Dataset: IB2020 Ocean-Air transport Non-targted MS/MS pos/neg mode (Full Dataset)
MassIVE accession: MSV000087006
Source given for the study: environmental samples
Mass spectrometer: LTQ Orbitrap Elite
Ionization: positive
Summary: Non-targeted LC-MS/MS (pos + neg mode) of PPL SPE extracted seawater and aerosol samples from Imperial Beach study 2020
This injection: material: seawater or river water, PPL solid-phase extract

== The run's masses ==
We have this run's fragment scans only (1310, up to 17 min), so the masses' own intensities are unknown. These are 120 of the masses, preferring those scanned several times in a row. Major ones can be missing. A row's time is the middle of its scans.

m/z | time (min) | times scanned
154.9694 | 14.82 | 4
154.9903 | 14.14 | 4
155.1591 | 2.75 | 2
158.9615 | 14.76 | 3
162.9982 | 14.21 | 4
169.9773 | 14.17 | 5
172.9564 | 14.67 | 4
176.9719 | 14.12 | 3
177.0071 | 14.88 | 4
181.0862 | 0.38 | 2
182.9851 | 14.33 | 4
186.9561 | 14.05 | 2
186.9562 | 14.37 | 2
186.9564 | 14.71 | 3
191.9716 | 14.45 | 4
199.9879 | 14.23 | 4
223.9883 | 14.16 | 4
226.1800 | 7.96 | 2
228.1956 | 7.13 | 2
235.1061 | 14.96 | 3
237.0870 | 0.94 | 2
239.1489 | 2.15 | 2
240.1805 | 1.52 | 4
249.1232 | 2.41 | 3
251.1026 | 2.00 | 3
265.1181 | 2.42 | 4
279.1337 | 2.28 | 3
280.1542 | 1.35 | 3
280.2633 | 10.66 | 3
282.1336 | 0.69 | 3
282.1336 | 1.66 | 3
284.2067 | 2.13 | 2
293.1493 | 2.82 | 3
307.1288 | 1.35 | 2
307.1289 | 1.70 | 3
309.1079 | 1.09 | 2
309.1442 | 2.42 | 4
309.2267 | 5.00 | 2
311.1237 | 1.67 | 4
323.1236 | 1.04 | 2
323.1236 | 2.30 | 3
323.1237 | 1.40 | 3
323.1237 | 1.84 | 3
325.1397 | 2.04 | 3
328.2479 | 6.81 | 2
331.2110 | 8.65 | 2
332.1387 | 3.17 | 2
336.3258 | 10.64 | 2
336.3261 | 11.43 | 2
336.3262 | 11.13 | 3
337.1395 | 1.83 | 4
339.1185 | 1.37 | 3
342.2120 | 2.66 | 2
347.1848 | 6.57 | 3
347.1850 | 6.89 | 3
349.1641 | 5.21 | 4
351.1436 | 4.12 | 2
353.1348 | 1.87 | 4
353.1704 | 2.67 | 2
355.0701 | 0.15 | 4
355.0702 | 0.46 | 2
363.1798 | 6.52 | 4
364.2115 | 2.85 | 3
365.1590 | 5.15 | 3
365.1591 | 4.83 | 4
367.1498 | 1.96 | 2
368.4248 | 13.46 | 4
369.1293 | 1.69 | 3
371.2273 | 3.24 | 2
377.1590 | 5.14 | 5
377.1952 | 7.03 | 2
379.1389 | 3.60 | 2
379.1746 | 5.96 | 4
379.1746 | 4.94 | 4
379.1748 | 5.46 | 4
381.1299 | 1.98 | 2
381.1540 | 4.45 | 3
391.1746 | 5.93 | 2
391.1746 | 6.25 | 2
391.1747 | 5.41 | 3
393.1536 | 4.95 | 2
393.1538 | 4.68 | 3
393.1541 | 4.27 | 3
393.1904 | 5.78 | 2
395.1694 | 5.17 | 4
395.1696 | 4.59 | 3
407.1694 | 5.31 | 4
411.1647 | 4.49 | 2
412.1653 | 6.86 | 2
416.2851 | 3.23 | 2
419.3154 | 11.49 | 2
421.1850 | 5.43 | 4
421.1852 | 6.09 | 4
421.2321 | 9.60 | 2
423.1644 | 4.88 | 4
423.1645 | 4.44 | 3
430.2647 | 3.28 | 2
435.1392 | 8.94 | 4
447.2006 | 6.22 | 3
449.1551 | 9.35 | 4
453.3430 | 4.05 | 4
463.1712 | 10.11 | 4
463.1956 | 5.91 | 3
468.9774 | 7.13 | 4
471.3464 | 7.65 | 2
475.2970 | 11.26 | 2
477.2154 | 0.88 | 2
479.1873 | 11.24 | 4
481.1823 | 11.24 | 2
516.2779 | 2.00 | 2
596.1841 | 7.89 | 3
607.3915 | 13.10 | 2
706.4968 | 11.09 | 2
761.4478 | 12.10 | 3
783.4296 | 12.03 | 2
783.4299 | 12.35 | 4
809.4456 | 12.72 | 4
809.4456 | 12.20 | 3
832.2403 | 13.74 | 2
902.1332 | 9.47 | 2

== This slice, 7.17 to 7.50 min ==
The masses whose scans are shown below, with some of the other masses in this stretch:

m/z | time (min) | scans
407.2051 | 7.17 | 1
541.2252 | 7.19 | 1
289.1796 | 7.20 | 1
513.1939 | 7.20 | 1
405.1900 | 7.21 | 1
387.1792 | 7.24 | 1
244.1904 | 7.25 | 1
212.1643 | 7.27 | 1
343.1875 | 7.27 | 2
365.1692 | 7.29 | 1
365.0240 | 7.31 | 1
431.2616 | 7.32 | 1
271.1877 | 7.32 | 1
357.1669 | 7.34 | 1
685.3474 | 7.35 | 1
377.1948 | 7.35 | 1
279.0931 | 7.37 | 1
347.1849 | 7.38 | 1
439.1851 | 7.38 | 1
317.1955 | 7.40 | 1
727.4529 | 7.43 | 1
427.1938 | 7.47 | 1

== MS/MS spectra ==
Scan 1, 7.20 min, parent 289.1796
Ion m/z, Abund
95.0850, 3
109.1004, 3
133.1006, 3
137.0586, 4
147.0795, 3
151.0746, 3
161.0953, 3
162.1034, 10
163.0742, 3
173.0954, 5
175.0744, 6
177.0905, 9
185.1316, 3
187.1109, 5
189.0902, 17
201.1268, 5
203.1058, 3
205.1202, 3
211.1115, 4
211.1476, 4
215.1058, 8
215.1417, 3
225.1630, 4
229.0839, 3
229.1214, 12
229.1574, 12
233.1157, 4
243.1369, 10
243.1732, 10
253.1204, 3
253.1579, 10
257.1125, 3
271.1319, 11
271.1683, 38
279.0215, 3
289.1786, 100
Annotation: Ion formula C18H25O3+; adduct and structure open. Confidence 1.00.

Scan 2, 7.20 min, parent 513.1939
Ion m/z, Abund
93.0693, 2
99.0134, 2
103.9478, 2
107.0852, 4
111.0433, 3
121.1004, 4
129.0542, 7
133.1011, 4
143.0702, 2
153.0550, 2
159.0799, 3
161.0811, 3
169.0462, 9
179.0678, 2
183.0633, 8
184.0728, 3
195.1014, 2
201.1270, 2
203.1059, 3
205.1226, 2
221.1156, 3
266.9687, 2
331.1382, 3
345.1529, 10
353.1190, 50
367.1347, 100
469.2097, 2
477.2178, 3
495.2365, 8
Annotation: Losses from the precursor: C6H10O4 to 367.1347. By mass alone: 129.0542 C6H9O3+.

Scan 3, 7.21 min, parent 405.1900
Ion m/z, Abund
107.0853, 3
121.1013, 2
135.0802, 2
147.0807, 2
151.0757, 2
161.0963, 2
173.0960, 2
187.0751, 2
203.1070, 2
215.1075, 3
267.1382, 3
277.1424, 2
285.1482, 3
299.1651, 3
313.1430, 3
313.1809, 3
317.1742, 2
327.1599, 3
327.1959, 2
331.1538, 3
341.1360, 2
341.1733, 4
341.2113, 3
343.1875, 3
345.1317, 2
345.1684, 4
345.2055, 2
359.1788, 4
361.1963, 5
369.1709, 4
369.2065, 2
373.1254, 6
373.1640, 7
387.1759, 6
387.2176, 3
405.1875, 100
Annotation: Ion formula C22H29O7+; adduct and structure open. Confidence 0.98.
Candidates for C22H28O7 [M+H]+, with the chance of each:
- 14% COC(=O)C1CC(OC)C(=O)C2C1(C)CCC1C(=O)OC(c3ccoc3)CC12C
- 86% not listed

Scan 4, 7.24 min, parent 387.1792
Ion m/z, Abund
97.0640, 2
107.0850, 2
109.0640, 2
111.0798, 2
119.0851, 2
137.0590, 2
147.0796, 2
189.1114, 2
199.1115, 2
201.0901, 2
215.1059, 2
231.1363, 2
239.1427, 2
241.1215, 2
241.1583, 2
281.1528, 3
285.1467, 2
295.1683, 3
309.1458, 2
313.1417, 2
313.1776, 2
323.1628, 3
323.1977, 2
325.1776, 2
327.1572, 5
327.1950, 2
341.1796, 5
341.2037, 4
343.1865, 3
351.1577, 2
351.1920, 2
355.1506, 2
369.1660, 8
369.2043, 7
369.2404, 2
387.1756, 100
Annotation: Losses from the precursor: C2H4O2 to 327.1572, CH2O2 + H2O to 323.1628, C2H2O3 to 313.1776, C6H10O4 to 241.1215. By mass alone: 119.0851 C9H11+, 111.0798 C7H11O+, 109.0640 C7H9O+, 107.0850 C8H11+.

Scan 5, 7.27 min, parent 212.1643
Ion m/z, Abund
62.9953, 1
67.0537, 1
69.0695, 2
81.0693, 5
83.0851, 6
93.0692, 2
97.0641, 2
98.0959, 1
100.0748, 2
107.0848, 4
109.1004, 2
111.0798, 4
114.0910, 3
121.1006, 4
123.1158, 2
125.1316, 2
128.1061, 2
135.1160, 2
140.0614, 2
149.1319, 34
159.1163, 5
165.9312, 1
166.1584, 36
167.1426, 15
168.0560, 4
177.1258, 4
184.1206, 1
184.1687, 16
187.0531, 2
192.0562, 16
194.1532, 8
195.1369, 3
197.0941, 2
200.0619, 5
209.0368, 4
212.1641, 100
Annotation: Ion formula C12H22NO2+; adduct and structure open. Confidence 1.00.

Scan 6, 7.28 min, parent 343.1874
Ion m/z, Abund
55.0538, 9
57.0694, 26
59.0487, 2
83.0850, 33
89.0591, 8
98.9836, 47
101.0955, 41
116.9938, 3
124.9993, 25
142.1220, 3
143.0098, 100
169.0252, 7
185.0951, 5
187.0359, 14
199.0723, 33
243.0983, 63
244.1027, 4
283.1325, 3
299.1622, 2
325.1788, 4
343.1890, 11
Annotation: C14H32O7P+; most likely C14H31O7P as [M+H]+. No structure assigned. Confidence 0.96. Likely class: Organic phosphoric acids and derivatives.

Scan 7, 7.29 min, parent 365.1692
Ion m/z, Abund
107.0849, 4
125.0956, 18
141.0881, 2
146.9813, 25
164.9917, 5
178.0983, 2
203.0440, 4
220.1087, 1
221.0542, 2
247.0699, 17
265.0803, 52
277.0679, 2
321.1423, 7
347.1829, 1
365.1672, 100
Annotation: Comes out with scan 6, and together they fit one molecule, C14H31O7P, as [M+H]+ there and [M+Na]+ here. [M+Na]+ of C14H31O7P, probably bis(2-butoxyethyl) 2-hydroxyethyl phosphate, CCCCOCCOP(=O)(OCCO)OCCOCCCC. Confidence 0.72. Likely class: Organic phosphoric acids and derivatives.
Candidates for C14H31O7P [M+Na]+, with the chance of each:
- 72% bis(2-butoxyethyl) 2-hydroxyethyl phosphate, CCCCOCCOP(=O)(OCCO)OCCOCCCC
- 28% not listed

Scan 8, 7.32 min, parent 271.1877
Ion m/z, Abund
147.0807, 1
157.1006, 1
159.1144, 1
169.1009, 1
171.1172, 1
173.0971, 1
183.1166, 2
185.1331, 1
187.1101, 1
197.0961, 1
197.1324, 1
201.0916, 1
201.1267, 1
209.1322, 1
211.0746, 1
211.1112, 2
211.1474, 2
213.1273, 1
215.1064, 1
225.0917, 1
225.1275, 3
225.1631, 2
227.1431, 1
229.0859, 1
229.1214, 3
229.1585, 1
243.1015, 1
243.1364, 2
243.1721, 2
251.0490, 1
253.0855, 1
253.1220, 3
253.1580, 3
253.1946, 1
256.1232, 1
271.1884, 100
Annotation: Unassigned.

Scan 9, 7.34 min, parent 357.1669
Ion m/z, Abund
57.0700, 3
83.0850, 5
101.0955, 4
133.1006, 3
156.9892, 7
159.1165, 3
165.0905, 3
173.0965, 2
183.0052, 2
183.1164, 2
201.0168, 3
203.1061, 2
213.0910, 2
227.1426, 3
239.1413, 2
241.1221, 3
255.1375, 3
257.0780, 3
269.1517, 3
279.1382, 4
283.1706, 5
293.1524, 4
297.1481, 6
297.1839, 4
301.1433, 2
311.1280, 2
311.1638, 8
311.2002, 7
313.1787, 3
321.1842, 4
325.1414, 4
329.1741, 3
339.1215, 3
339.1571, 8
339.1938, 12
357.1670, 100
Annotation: Ion formula probably C19H26NaO5+.

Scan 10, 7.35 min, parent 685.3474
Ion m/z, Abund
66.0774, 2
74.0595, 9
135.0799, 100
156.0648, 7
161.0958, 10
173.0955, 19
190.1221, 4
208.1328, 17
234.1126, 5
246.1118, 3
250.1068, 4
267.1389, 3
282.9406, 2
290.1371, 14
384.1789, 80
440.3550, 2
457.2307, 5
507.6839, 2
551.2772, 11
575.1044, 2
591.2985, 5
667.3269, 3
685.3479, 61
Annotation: C40H49N2O8+; most likely C40H48N2O8 as [M+H]+. No structure assigned. Confidence 0.87.
Candidates for C40H48N2O8 [M+H]+, with the chance of each:
- 22% CC(C)(c1ccc(O)cc1)c1ccc(OCC(O)CNC(=O)CCC(=O)NCC(O)COc2ccc(C(C)(C)c3ccc(O)cc3)cc2)cc1 (in silico)
- 78% not listed

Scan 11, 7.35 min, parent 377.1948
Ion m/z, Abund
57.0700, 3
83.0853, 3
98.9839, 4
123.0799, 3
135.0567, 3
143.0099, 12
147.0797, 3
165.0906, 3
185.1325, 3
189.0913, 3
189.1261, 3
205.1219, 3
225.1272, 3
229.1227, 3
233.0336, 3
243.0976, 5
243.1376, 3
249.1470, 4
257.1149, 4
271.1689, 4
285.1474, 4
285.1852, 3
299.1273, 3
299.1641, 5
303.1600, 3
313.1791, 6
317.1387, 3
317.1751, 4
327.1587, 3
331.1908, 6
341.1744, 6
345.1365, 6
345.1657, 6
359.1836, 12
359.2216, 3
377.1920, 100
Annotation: Losses from the precursor: H2O to 359.1836. By mass alone: 165.0906 C10H13O2+, 123.0799 C8H11O+, 83.0853 C6H11+, 57.0700 C4H9+.

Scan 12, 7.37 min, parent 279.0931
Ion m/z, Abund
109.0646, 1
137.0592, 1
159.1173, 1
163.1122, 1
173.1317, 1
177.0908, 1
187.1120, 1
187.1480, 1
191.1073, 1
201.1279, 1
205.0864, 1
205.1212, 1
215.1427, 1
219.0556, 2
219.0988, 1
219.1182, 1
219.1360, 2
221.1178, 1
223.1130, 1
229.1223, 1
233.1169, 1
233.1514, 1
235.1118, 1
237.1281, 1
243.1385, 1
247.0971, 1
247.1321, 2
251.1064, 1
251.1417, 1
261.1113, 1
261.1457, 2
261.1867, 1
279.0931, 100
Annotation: By mass alone: 109.0646 C7H9O+.

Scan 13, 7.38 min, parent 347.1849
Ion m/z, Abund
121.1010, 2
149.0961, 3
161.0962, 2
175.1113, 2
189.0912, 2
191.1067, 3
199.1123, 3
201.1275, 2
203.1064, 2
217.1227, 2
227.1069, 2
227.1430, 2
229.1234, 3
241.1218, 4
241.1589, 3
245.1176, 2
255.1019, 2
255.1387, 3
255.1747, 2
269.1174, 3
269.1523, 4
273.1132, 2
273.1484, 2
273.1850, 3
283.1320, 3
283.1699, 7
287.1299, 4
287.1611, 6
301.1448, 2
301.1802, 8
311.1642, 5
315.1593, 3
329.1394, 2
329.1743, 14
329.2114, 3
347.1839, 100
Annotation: Losses from the precursor: H2O to 329.1743, C6H10O4 to 201.1275. C20H27O5+; most likely C20H26O5 as [M+H]+. No structure assigned.

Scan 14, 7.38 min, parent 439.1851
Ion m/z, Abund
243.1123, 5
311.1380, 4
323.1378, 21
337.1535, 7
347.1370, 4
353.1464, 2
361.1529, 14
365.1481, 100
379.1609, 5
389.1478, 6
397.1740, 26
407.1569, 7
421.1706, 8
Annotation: Losses from the precursor: C2H2O to 397.1740. C24H27N2O6+; most likely C24H26N2O6 as [M+H]+. No structure assigned. Confidence 0.88.

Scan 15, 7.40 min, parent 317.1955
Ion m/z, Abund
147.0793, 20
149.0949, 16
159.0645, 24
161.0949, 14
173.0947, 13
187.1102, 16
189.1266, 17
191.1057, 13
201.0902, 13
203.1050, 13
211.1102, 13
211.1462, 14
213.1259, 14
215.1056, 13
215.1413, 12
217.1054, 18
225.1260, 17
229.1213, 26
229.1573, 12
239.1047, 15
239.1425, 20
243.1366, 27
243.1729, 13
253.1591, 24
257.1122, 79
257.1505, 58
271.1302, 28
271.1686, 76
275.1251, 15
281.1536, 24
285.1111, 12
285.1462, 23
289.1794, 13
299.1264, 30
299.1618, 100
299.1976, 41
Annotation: Ion formula probably C16H29O6+. This ion alone may not settle the call.

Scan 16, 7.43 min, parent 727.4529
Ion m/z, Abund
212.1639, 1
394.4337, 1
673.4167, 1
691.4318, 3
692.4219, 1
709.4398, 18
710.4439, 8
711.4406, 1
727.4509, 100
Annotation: Losses from the precursor: H2O to 709.4398. C41H63N2O9+; most likely C41H62N2O9 as [M+H]+. No structure assigned. Confidence 0.76.

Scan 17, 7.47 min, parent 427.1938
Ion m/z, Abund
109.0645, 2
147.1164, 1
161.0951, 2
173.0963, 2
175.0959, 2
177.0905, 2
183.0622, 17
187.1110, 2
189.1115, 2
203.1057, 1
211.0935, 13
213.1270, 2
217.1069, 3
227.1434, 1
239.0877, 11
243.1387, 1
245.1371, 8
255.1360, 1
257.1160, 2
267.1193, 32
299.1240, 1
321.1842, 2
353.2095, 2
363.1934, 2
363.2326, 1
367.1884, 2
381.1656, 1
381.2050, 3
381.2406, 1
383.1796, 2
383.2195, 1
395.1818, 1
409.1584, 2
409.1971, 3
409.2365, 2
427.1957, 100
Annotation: By mass alone: 161.0951 C11H13O+. Candidate ion formulas, none certain: C19H32NaO9+ 0.30.

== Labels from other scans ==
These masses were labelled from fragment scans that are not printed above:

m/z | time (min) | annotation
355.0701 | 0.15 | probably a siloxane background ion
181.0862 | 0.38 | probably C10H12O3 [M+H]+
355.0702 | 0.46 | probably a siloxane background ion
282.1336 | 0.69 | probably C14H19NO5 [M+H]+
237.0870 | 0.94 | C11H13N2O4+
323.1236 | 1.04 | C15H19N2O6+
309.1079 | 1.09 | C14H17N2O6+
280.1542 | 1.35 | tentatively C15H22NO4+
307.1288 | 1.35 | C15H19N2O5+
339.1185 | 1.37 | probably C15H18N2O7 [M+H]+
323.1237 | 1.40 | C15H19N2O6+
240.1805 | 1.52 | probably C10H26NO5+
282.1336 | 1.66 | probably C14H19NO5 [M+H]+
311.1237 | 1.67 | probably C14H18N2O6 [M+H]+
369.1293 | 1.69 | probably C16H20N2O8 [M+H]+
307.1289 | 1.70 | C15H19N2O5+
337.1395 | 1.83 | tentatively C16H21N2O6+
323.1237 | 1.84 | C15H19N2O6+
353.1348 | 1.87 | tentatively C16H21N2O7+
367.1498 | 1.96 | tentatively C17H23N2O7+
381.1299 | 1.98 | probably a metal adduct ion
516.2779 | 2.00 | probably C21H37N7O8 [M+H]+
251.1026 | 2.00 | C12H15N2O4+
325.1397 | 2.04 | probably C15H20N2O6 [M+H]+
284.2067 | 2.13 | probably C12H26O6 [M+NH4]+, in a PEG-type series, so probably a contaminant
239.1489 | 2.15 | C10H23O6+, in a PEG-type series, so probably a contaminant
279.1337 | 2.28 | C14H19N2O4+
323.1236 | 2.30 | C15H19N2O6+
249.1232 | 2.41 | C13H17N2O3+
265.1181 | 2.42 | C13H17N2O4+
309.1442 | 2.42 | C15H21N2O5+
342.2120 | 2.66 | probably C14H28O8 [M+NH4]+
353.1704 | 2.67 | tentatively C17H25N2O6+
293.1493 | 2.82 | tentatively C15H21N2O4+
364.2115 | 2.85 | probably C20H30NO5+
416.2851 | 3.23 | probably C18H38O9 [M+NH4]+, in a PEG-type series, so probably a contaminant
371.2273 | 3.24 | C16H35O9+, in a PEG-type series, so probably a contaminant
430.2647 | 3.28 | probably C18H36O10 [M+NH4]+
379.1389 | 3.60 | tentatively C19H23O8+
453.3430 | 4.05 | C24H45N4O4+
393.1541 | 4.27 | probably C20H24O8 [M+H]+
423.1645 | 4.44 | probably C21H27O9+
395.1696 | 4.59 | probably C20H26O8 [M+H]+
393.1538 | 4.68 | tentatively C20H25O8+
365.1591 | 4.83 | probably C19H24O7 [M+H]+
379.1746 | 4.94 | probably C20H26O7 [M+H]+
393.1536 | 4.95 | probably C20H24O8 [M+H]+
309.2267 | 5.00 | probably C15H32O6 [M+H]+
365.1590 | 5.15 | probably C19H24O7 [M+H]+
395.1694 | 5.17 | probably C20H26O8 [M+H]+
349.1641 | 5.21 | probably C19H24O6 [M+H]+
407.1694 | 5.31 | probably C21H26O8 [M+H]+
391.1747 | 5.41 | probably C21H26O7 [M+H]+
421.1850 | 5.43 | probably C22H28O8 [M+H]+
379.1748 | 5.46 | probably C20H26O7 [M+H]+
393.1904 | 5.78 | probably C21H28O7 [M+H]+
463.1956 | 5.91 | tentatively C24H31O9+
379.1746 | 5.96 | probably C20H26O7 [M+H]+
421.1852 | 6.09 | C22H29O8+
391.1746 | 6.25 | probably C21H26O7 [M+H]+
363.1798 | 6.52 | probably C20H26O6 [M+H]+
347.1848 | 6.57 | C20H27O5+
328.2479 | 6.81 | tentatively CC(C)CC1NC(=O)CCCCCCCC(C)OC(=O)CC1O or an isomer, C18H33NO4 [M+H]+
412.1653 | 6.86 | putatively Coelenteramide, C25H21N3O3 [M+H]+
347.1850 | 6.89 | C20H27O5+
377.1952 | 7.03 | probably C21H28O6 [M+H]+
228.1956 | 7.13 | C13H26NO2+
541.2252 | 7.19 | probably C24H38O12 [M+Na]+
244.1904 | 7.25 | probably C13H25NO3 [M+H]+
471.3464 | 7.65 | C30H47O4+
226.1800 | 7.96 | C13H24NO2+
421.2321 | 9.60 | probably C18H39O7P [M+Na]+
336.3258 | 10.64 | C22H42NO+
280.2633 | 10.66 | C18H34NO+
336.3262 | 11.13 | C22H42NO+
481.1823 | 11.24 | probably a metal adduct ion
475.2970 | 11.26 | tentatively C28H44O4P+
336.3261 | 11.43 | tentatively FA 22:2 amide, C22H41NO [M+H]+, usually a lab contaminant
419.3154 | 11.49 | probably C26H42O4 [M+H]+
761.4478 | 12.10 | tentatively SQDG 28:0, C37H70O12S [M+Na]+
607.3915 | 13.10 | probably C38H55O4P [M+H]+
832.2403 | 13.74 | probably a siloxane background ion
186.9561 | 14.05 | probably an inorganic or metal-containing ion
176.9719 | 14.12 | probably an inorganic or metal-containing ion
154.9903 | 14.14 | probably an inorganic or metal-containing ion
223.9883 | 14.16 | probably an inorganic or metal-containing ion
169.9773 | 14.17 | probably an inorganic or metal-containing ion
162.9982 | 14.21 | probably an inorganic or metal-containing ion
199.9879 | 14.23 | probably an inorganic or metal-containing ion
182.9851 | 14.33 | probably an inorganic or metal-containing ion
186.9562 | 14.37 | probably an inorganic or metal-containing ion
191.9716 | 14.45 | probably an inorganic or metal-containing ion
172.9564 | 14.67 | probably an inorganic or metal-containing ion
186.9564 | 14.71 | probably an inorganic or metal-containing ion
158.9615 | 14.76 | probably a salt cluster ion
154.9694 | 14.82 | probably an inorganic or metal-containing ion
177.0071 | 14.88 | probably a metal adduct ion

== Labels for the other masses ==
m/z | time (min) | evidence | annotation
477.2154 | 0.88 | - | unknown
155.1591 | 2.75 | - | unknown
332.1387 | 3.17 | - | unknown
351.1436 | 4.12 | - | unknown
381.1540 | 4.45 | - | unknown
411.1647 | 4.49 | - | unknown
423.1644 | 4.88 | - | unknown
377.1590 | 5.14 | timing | probably [M+H-H2O]+ of the molecule that gives 395.1694 (C20H26O8)
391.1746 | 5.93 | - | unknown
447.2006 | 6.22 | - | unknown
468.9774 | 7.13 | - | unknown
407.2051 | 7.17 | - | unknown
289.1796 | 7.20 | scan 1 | C18H25O3+
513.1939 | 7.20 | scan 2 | unknown
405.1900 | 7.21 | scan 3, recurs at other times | C22H29O7+ (perhaps background, or a peak's tail)
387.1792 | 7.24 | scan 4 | unknown
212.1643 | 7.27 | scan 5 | C12H22NO2+
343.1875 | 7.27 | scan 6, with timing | probably [M+H]+ of the molecule that gives 365.1692 (likely bis(2-butoxyethyl) 2-hydroxyethyl phosphate), usually a lab contaminant
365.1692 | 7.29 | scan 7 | likely bis(2-butoxyethyl) 2-hydroxyethyl phosphate, C14H31O7P [M+Na]+, usually a lab contaminant
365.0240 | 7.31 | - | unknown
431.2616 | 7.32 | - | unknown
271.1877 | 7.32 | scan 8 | unknown
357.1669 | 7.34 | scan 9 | tentatively C19H26NaO5+
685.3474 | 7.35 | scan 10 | probably C40H48N2O8 [M+H]+
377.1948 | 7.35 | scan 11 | unknown
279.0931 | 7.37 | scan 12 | unknown
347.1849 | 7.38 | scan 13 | probably C20H26O5 [M+H]+
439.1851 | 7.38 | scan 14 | probably C24H26N2O6 [M+H]+
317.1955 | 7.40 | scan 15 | tentatively C16H29O6+
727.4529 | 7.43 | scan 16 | probably C41H62N2O9 [M+H]+
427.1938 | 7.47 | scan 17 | unknown
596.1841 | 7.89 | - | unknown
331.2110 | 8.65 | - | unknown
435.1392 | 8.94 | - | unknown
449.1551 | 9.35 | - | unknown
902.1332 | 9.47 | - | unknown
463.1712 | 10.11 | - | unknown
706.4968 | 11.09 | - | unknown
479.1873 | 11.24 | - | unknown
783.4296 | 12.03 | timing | probably [M+2Na-H]+ of the molecule that gives 761.4478 (tentatively SQDG 28:0)
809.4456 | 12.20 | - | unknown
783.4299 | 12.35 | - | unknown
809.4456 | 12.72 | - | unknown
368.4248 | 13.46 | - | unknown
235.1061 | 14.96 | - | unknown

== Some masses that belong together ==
- At 5.17 min, 2 masses probably come from one molecule, C20H26O8: 395.1694 [M+H]+ and 377.1590 [M+H-H2O]+.
- At 7.29 min, 2 masses probably come from one molecule, likely bis(2-butoxyethyl) 2-hydroxyethyl phosphate (C14H31O7P), usually a lab contaminant: 365.1692 [M+Na]+ and 343.1875 [M+H]+.
- At 12.10 min, 2 masses probably come from one molecule, tentatively SQDG 28:0 (C37H70O12S): 761.4478 [M+Na]+ and 783.4296 [M+2Na-H]+.